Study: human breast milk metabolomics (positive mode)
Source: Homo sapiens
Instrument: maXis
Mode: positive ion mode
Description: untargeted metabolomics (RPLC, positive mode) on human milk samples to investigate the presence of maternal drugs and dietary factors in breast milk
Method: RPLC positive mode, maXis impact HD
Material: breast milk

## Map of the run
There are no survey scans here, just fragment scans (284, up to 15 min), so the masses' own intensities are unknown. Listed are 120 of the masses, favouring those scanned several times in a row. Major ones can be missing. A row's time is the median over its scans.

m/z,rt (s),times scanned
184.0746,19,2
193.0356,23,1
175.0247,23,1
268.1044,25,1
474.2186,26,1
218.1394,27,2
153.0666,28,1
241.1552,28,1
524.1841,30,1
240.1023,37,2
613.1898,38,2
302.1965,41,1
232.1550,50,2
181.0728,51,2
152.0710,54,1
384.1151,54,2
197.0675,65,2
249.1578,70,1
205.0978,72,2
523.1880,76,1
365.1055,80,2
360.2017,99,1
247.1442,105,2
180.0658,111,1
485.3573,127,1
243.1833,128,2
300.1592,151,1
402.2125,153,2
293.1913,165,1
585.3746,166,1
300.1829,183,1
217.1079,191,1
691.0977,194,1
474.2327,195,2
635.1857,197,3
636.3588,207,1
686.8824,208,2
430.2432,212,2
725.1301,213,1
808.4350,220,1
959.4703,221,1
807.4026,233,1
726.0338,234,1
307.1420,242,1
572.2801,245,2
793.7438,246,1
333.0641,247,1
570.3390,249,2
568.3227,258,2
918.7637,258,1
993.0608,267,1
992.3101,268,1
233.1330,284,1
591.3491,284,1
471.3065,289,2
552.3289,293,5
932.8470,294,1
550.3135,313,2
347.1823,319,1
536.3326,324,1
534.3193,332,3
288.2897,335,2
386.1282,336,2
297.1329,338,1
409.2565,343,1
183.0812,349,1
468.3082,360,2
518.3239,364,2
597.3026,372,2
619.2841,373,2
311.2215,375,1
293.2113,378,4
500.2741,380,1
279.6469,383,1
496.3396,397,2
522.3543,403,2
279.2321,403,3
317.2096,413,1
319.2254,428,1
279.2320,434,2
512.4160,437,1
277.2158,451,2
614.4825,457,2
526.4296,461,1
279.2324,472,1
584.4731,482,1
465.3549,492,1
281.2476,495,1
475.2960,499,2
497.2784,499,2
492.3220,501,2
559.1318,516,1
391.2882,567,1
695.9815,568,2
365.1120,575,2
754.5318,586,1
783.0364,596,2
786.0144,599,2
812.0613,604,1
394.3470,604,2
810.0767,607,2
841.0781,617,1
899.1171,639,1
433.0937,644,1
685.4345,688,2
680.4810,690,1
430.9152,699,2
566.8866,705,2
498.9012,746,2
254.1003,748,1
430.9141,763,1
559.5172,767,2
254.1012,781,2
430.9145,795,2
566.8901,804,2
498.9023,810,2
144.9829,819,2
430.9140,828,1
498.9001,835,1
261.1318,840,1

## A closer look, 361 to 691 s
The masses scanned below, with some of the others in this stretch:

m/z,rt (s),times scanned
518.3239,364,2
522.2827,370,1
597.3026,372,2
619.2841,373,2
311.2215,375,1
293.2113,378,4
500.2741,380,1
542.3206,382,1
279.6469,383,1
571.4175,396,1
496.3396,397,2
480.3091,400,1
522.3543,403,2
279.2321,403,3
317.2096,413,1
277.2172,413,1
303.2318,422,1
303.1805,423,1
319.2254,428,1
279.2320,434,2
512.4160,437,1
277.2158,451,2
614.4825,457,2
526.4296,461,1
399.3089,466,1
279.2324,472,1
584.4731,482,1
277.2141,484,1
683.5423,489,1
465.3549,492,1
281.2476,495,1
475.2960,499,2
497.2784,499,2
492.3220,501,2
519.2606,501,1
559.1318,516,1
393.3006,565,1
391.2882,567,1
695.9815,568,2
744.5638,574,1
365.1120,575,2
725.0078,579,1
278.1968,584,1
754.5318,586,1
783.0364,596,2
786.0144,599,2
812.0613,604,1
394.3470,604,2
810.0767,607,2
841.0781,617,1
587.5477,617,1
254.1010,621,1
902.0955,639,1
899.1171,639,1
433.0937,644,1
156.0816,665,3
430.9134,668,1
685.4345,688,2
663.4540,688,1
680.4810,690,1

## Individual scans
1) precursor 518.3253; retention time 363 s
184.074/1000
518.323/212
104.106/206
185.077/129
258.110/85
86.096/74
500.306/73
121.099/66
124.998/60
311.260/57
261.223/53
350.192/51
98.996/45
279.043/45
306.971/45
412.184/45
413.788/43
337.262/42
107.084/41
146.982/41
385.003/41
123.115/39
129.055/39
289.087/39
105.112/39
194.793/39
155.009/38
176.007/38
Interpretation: Tentatively the lipid LPC 18:3 (C26H48NO7P, [M+H]+).
Peak assignments: 86.096 C5H12N+; 104.106 C5H14NO+; 184.074 C5H15NO4P+; 261.223 C18H29O+; 311.260 C19H35O3+; 518.323 C26H49NO7P+ precursor

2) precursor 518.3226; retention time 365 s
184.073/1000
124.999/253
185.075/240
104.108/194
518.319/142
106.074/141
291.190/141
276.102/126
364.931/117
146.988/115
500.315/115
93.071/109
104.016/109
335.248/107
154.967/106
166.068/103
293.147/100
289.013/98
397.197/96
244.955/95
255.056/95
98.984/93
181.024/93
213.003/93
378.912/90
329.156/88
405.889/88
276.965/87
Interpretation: LPC 18:3, C26H48NO7P, [M+H]+; lysophosphatidylcholine by its class-specific fragments.
Peak assignments: 93.071 C7H9+; 98.984 H4O4P+; 104.108 C5H14NO+; 124.999 C2H6O4P+; 184.073 C5H15NO4P+; 500.315 C26H47NO6P+ (H2O lost)

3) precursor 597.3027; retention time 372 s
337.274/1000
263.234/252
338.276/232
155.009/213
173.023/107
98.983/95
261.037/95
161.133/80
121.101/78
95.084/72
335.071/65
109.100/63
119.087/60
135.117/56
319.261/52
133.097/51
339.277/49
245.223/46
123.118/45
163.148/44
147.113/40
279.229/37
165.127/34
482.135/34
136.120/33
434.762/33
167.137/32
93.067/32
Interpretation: Tentatively the lipid LPI 18:2 (C27H49O12P, [M+H]+).
Peak assignments: 95.084 C7H11+; 109.100 C8H13+; 119.087 C9H11+; 121.101 C9H13+; 123.118 C9H15+; 135.117 C10H15+; 155.009 C3H8O5P+; 161.133 C12H17+; 163.148 C12H19+; 319.261 C21H35O2+; 335.071 C9H20O11P+; 337.274 C21H37O3+

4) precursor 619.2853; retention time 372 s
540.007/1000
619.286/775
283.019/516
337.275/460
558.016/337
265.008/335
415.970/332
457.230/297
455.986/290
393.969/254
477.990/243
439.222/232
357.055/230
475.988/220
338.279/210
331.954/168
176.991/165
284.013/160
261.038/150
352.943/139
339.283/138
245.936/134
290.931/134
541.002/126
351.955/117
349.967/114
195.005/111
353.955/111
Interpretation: Appears at about the same time as scan 3, and the two masses fit one molecule, C27H49O12P, as [M+H]+ there and [M+Na]+ here. The ion is then C27H49NaO12P+.

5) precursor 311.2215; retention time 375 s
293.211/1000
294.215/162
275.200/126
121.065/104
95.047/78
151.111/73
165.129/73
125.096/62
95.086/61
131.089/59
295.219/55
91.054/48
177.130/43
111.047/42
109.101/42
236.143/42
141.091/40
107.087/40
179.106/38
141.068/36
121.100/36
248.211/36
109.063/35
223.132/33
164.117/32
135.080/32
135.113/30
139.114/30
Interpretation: Ion formula C18H31O4+; adduct and structure open.
Peak assignments: 91.054 C7H7+; 95.086 C7H11+; 109.101 C8H13+; 121.065 C8H9O+ (C10H22O3 lost); 125.096 C8H13O+ (C10H18O3 lost); 141.091 C8H13O2+ (C10H18O2 lost); 151.111 C10H15O+ (C8H16O3 lost); 165.129 C11H17O+ (C7H14O3 lost); 275.200 C18H27O2+ (2 H2O lost); 293.211 C18H29O3+ (H2O lost)

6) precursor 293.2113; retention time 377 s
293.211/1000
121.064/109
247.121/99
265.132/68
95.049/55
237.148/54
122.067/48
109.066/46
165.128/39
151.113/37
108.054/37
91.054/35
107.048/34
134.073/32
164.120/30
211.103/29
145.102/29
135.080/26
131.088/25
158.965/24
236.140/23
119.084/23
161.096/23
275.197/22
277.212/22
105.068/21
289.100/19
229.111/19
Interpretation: Tentative composition C18H29O3+.

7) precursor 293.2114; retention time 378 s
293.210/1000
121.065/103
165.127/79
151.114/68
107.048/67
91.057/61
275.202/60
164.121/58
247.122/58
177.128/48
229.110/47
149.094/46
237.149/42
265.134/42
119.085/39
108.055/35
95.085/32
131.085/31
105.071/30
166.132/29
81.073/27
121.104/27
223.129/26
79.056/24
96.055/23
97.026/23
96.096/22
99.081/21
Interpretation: Tentative composition C18H29O3+.

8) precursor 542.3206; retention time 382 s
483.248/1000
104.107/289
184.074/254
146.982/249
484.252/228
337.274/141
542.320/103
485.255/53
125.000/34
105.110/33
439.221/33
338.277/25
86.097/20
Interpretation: Likely formula C26H50NO7P ([M+Na]+, ion C26H50NNaO7P+). Likely class: Glycerophospholipids.
Peak assignments: 104.107 C5H14NO+; 146.982 C2H5NaO4P+; 483.248 C23H41NaO7P+ (C3H9N lost); 542.320 C26H50NNaO7P+ precursor

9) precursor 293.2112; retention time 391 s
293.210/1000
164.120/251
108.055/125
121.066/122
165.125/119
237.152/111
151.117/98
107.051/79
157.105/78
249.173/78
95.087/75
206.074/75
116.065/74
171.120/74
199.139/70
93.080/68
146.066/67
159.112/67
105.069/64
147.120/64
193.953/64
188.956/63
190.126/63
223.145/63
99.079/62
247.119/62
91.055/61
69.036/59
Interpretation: Ion formula C18H29O3+; adduct and structure open. This scan alone may not settle the call.

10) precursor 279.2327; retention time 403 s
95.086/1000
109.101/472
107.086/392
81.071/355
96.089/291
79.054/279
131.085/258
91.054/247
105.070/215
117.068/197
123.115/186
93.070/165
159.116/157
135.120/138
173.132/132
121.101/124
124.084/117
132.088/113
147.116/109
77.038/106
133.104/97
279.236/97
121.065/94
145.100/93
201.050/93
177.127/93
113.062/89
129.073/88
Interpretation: Probably FA 18:3, C18H30O2, as [M+H]+.
Peak assignments: 77.038 C6H5+; 79.054 C6H7+; 81.071 C6H9+ (C12H22O2 lost); 91.054 C7H7+ (C11H24O2 lost); 93.070 C7H9+ (C11H22O2 lost); 95.086 C7H11+ (C11H20O2 lost); 105.070 C8H9+ (C10H22O2 lost); 107.086 C8H11+ (C10H20O2 lost); 109.101 C8H13+ (C10H18O2 lost); 121.065 C8H9O+ (C10H22O lost); 121.101 C9H13+ (C9H18O2 lost); 131.085 C10H11+; 145.100 C11H13+; 147.116 C11H15+ (C7H16O2 lost); 177.127 C12H17O+ (C6H14O lost)

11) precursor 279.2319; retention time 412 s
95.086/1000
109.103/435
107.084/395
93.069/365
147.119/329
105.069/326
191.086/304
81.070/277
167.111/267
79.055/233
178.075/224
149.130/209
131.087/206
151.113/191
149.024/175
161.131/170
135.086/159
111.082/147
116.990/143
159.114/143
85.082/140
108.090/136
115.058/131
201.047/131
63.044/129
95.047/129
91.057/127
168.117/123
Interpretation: Ion formula C18H31O2+; adduct and structure open. Some main peaks are unassigned, so the spectrum may be mixed.

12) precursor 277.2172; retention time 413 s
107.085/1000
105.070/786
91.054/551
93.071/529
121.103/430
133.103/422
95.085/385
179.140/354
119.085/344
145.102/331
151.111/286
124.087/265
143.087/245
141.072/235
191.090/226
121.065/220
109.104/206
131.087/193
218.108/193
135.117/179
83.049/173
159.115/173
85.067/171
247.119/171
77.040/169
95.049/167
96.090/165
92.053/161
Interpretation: Ion formula C18H29O2+; adduct and structure open.
Peak assignments: 77.040 C6H5+; 83.049 C5H7O+ (C13H22O lost); 91.054 C7H7+ (C11H22O2 lost); 93.071 C7H9+ (C11H20O2 lost); 95.049 C6H7O+ (C12H22O lost); 95.085 C7H11+ (C11H18O2 lost); 105.070 C8H9+ (C10H20O2 lost); 107.085 C8H11+ (C10H18O2 lost); 119.085 C9H11+ (C9H18O2 lost); 121.065 C8H9O+ (C10H20O lost); 121.103 C9H13+ (C9H16O2 lost); 131.087 C10H11+ (C8H18O2 lost); 133.103 C10H13+ (C8H16O2 lost); 135.117 C10H15+ (C8H14O2 lost); 141.072 C11H9+; 143.087 C11H11+; 145.102 C11H13+ (C7H16O2 lost); 151.111 C10H15O+ (C8H14O lost)

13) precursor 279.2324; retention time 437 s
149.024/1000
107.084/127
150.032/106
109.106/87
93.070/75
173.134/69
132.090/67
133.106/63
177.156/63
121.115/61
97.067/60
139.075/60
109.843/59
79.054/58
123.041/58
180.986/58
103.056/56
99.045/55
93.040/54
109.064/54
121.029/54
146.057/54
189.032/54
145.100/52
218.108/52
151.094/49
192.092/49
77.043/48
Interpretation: Tentative composition C18H31O2+. This scan alone may not settle the call. Some main peaks are unassigned, so the spectrum may be mixed.

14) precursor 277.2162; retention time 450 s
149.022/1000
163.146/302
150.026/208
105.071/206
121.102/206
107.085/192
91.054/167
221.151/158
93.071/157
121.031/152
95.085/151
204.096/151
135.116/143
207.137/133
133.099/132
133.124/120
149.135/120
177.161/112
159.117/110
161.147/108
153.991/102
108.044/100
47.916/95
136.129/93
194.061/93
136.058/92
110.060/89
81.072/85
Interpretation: Tentative composition C18H29O2+. Some main peaks are unassigned, so the spectrum may be mixed.

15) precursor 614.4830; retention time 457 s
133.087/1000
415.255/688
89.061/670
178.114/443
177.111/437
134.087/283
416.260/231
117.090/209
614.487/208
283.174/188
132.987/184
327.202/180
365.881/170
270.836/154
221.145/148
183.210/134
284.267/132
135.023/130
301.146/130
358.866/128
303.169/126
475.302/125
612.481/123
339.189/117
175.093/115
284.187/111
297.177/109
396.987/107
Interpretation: Tentative composition C31H68NO10+.
Peak assignments: 89.061 C4H9O2+; 117.090 C6H13O2+; 133.087 C6H13O3+; 177.111 C8H17O4+; 183.210 C13H27+; 283.174 C12H27O7+; 284.187 C15H26NO4+; 327.202 C14H31O8+; 415.255 C18H39O10+ (C13H29N lost)
Candidates for C31H64O10 [M+NH4]+, with the chance of each: CCCCCCCCCCCCCOCCOCCOCCOCCOCCOCCOCCOCCOCCO (0.32); something else (0.68)

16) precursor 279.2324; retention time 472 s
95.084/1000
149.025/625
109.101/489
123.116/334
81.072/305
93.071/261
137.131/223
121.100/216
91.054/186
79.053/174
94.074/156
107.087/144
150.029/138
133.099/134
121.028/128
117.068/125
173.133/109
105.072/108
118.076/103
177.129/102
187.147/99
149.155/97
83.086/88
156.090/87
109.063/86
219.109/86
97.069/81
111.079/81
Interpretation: Ion formula C18H31O2+; adduct and structure open.
Peak assignments: 79.053 C6H7+; 81.072 C6H9+ (C12H22O2 lost); 83.086 C6H11+ (C12H20O2 lost); 91.054 C7H7+ (C11H24O2 lost); 93.071 C7H9+ (C11H22O2 lost); 95.084 C7H11+ (C11H20O2 lost); 109.101 C8H13+ (C10H18O2 lost); 111.079 C7H11O+ (C11H20O lost); 121.100 C9H13+ (C9H18O2 lost); 123.116 C9H15+ (C9H16O2 lost); 177.129 C12H17O+ (C6H14O lost)

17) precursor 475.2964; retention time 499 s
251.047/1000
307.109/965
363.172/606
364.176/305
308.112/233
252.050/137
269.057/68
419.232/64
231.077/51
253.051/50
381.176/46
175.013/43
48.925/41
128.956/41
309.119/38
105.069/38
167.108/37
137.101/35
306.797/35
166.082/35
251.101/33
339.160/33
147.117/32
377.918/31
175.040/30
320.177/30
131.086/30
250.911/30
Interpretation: [M+H]+ of C28H43O4P; best candidate, uncertain: bis(2,4-ditert-butylphenyl) hydrogen phosphate, CC(C)(C)c1ccc(OP(=O)(O)Oc2ccc(C(C)(C)C)cc2C(C)(C)C)c(C(C)(C)C)c1.
Peak assignments: 231.077 C10H16O4P+; 251.047 C12H12O4P+; 307.109 C16H20O4P+ (C12H24 lost); 363.172 C20H28O4P+ (C8H16 lost); 419.232 C24H36O4P+ (C4H8 lost)
Candidates for C28H43O4P [M+H]+, with the chance of each: bis(2,4-ditert-butylphenyl) hydrogen phosphate, CC(C)(C)c1ccc(OP(=O)(O)Oc2ccc(C(C)(C)C)cc2C(C)(C)C)c(C(C)(C)C)c1 (0.52); something else (0.48)

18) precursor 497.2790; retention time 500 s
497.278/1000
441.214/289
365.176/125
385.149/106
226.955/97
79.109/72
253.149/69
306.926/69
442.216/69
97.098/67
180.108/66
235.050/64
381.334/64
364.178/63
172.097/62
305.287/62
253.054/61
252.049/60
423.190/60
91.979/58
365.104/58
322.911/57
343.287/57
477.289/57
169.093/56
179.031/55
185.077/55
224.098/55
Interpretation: Comes out with scan 17, and the two masses fit one molecule, C28H43O4P, as [M+H]+ there and [M+Na]+ here. That would make the ion C28H43NaO4P+.

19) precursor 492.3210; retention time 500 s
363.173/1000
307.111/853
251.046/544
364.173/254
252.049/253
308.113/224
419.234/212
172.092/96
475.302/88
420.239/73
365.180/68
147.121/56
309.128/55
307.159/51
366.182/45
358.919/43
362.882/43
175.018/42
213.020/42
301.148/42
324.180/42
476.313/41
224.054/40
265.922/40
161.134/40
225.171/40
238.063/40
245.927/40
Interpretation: Comes out with scan 17, and the two masses fit one molecule, C28H43O4P, as [M+H]+ there and [M+NH4]+ here. [M+NH4]+ of C28H43O4P; best candidate, uncertain: bis(2,4-ditert-butylphenyl) hydrogen phosphate, CC(C)(C)c1ccc(OP(=O)(O)Oc2ccc(C(C)(C)C)cc2C(C)(C)C)c(C(C)(C)C)c1. Likely class: Organic phosphoric acids and derivatives.
Peak assignments: 251.046 C12H12O4P+; 307.111 C16H20O4P+ (C12H27N lost); 309.128 C16H22O4P+ (C12H25N lost); 363.173 C20H28O4P+ (C8H19N lost); 366.182 C19H29NO4P+ (C9H18 lost); 419.234 C24H36O4P+ (C4H11N lost); 475.302 C28H44O4P+ (NH3 lost)
Candidates for C28H43O4P [M+NH4]+, with the chance of each: bis(2,4-ditert-butylphenyl) hydrogen phosphate, CC(C)(C)c1ccc(OP(=O)(O)Oc2ccc(C(C)(C)C)cc2C(C)(C)C)c(C(C)(C)C)c1 (0.60); bis(2,6-ditert-butylphenyl) hydrogen phosphate, CC(C)(C)c1cccc(C(C)(C)C)c1OP(=O)(O)Oc1c(C(C)(C)C)cccc1C(C)(C)C (0.04); bis(3,5-ditert-butylphenyl) hydrogen phosphate, CC(C)(C)c1cc(OP(=O)(O)Oc2cc(C(C)(C)C)cc(C(C)(C)C)c2)cc(C(C)(C)C)c1 (0.03); something else (0.33)

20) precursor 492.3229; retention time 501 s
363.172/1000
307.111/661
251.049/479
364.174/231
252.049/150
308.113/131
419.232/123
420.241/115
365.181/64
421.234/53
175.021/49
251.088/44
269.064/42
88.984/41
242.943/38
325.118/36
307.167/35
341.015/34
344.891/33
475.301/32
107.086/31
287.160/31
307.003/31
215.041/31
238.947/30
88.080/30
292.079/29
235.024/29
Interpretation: Comes out with scan 17, and together they fit one molecule, C28H43O4P, as [M+H]+ there and [M+NH4]+ here. [M+NH4]+ of C28H43O4P; best candidate, uncertain: bis(2,4-ditert-butylphenyl) hydrogen phosphate, CC(C)(C)c1ccc(OP(=O)(O)Oc2ccc(C(C)(C)C)cc2C(C)(C)C)c(C(C)(C)C)c1. Likely class: Organic phosphoric acids and derivatives.
Peak assignments: 307.111 C16H20O4P+ (C12H27N lost); 363.172 C20H28O4P+ (C8H19N lost); 419.232 C24H36O4P+ (C4H11N lost)
Candidates for C28H43O4P [M+NH4]+, with the chance of each: bis(2,4-ditert-butylphenyl) hydrogen phosphate, CC(C)(C)c1ccc(OP(=O)(O)Oc2ccc(C(C)(C)C)cc2C(C)(C)C)c(C(C)(C)C)c1 (0.60); bis(2,6-ditert-butylphenyl) hydrogen phosphate, CC(C)(C)c1cccc(C(C)(C)C)c1OP(=O)(O)Oc1c(C(C)(C)C)cccc1C(C)(C)C (0.04); bis(3,5-ditert-butylphenyl) hydrogen phosphate, CC(C)(C)c1cc(OP(=O)(O)Oc2cc(C(C)(C)C)cc(C(C)(C)C)c2)cc(C(C)(C)C)c1 (0.03); something else (0.33)

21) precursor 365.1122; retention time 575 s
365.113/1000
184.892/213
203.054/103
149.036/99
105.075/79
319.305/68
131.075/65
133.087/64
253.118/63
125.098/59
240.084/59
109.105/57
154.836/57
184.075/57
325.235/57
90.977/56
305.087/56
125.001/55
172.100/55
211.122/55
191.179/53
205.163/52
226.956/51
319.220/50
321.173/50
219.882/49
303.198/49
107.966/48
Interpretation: Small ions: 125.098 C8H13O+.

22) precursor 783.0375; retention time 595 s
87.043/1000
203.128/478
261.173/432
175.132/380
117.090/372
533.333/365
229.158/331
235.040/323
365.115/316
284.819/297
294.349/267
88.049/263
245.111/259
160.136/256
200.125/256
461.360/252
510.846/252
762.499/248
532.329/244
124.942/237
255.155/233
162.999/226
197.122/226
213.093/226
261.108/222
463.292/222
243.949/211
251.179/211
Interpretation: Small ions: 87.043 C4H7O2+.

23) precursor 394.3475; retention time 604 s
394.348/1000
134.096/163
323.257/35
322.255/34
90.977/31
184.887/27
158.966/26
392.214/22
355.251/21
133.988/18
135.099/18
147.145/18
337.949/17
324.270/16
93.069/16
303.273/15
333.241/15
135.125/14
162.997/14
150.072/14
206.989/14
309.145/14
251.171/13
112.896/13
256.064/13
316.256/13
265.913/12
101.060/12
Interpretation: Tentatively DODPA, CC(C)(C)CC(C)(C)c1ccc(Nc2ccc(C(C)(C)CC(C)(C)C)cc2)cc1 or a related isomer (C28H43N, [M+H]+).

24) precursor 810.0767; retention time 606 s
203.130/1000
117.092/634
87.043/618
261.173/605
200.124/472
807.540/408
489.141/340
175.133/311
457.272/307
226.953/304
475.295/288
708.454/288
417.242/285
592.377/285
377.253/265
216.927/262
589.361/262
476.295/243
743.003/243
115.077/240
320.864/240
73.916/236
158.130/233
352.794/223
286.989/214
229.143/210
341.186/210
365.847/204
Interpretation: Small ions: 115.077 C6H11O2+, 87.043 C4H7O2+.

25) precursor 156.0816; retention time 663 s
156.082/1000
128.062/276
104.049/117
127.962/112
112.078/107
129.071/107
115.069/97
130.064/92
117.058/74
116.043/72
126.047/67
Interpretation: Likely formula C11H9N ([M+H]+, ion C11H10N+).
Peak assignments: 104.049 C7H6N+ (C4H4 lost); 129.071 C10H9+ (HCN lost); 156.082 C11H10N+ precursor
Candidates for C11H9N [M+H]+, with the chance of each: 4-phenylpyridine, c1ccc(-c2ccncc2)cc1 (0.46); 1H-pyrrolo[1,2-a]indole, C1=Cc2cc3ccccc3n2C1 (0.03); 2-(5-methylidenecyclopenta-1,3-dien-1-yl)pyridine, C=C1C=CC=C1c1ccccn1 (0.03); something else (0.48)

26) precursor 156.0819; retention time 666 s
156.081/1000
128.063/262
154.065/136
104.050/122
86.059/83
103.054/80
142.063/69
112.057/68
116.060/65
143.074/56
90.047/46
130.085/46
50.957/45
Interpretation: Likely formula C11H9N ([M+H]+, ion C11H10N+).
Peak assignments: 103.054 C8H7+ (C3H3N lost); 104.050 C7H6N+ (C4H4 lost); 156.081 C11H10N+ precursor
Candidates for C11H9N [M+H]+, with the chance of each: 4-phenylpyridine, c1ccc(-c2ccncc2)cc1 (0.32); 1-benzazocine, C1=CC=c2ccccc2=NC=C1 (0.04); something else (0.64)

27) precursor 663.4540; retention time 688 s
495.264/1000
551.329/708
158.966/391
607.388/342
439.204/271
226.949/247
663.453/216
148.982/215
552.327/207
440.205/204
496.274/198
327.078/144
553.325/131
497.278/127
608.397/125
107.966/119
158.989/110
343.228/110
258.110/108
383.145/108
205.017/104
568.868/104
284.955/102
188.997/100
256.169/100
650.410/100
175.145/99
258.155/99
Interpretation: Tentatively Tris(2,4-di-tert-butylphenyl)phosphate, CC(C)(C)c1ccc(OP(=O)(Oc2ccc(C(C)(C)C)cc2C(C)(C)C)Oc2ccc(C(C)(C)C)cc2C(C)(C)C)c(C(C)(C)C)c1 or a related isomer (C42H63O4P, [M+H]+).
Peak assignments: 383.145 C22H24O4P+; 439.204 C26H32O4P+; 495.264 C30H40O4P+ (C12H24 lost); 497.278 C30H42O4P+ (C12H22 lost); 551.329 C34H48O4P+ (C8H16 lost); 607.388 C38H56O4P+ (C4H8 lost); 663.453 C42H64O4P+ precursor
Candidates for C42H63O4P [M+H]+, with the chance of each: Tris(2,4-di-tert-butylphenyl)phosphate, CC(C)(C)c1ccc(OP(=O)(Oc2ccc(C(C)(C)C)cc2C(C)(C)C)Oc2ccc(C(C)(C)C)cc2C(C)(C)C)c(C(C)(C)C)c1 (0.45); tris(2,6-ditert-butylphenyl) phosphate, CC(C)(C)c1cccc(C(C)(C)C)c1OP(=O)(Oc1c(C(C)(C)C)cccc1C(C)(C)C)Oc1c(C(C)(C)C)cccc1C(C)(C)C (0.06); tris(2,5-ditert-butylphenyl) phosphate, CC(C)(C)c1ccc(C(C)(C)C)c(OP(=O)(Oc2cc(C(C)(C)C)ccc2C(C)(C)C)Oc2cc(C(C)(C)C)ccc2C(C)(C)C)c1 (0.03); something else (0.46)

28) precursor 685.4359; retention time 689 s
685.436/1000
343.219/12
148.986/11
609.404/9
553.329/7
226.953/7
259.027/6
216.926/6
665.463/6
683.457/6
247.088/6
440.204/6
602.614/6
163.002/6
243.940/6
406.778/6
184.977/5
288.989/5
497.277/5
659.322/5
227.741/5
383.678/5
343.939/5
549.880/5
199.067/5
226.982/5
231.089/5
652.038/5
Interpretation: Appears at about the same time as scan 27, and together they fit one molecule, C42H63O4P, as [M+H]+ there and [M+Na]+ here. The ion is then C42H63NaO4P+.

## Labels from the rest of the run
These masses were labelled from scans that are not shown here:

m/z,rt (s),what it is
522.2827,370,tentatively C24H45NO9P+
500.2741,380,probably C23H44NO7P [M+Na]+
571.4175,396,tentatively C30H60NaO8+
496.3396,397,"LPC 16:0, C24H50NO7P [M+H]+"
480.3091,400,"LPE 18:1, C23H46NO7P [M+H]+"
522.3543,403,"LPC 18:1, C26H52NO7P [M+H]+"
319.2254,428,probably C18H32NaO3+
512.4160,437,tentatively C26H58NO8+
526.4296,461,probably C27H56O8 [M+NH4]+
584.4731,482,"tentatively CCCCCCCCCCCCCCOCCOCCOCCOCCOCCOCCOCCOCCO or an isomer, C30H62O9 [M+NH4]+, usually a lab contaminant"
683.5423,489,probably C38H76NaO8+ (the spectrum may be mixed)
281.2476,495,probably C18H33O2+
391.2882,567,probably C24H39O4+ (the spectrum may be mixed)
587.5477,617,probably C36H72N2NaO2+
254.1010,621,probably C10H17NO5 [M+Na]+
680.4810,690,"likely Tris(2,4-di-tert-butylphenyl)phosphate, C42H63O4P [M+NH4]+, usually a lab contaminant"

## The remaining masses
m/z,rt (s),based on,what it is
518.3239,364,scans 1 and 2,"LPC 18:3, C26H48NO7P [M+H]+"
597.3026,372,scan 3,"tentatively LPI 18:2, C27H49O12P [M+H]+"
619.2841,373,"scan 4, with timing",probably [M+Na]+ of the molecule that gives 597.3026 (tentatively LPI 18:2)
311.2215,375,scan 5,C18H31O4+
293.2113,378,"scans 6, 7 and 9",tentatively C18H29O3+
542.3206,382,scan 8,probably C26H50NO7P [M+Na]+
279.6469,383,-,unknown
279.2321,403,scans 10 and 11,"likely FA 18:3, C18H30O2 [M+H]+"
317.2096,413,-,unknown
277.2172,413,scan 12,C18H29O2+
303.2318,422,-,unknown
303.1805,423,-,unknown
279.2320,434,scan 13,tentatively C18H31O2+ (the spectrum may be mixed)
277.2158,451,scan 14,tentatively C18H29O2+ (the spectrum may be mixed)
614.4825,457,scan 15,tentatively C31H68NO10+
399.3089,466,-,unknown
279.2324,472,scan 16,C18H31O2+
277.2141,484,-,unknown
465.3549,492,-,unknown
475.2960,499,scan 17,"tentatively bis(2,4-ditert-butylphenyl) hydrogen phosphate, C28H43O4P [M+H]+, usually a lab contaminant"
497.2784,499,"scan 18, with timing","probably [M+Na]+ of the molecule that gives 475.2960 (C28H43O4P), usually a lab contaminant"
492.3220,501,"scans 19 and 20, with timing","probably [M+NH4]+ of the molecule that gives 475.2960 (C28H43O4P), usually a lab contaminant"
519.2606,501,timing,"probably [M+2Na-H]+ of the molecule that gives 475.2960 (C28H43O4P), usually a lab contaminant"
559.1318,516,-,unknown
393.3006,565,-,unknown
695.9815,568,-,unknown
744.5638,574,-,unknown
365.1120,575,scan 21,unknown
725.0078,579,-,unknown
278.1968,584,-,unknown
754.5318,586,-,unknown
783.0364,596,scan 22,unknown
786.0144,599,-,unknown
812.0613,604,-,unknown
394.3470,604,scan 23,"tentatively DODPA or an isomer, C28H43N [M+H]+, usually a lab contaminant"
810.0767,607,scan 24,unknown
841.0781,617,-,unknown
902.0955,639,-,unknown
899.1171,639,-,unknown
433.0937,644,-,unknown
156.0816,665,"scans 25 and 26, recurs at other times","probably C11H9N [M+H]+ (perhaps background, or a peak's tail)"
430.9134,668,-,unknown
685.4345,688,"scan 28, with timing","probably [M+Na]+ of the molecule that gives 680.4810 (likely Tris(2,4-di-tert-butylphenyl)phosphate), usually a lab contaminant"
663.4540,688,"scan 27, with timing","probably [M+H]+ of the molecule that gives 680.4810 (likely Tris(2,4-di-tert-butylphenyl)phosphate), usually a lab contaminant"

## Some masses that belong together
- At 372 s, 2 masses probably come from one molecule, tentatively LPI 18:2 (C27H49O12P): 597.3026 [M+H]+ and 619.2841 [M+Na]+.
- At 499 s, 4 masses probably come from one molecule, tentatively bis(2,4-ditert-butylphenyl) hydrogen phosphate (C28H43O4P), usually a lab contaminant: 475.2960 [M+H]+, 497.2784 [M+Na]+, 492.3220 [M+NH4]+ and 519.2606 [M+2Na-H]+.
- At 690 s, 3 masses probably come from one molecule, likely Tris(2,4-di-tert-butylphenyl)phosphate (C42H63O4P), usually a lab contaminant: 680.4810 [M+NH4]+, 663.4540 [M+H]+ and 685.4345 [M+Na]+.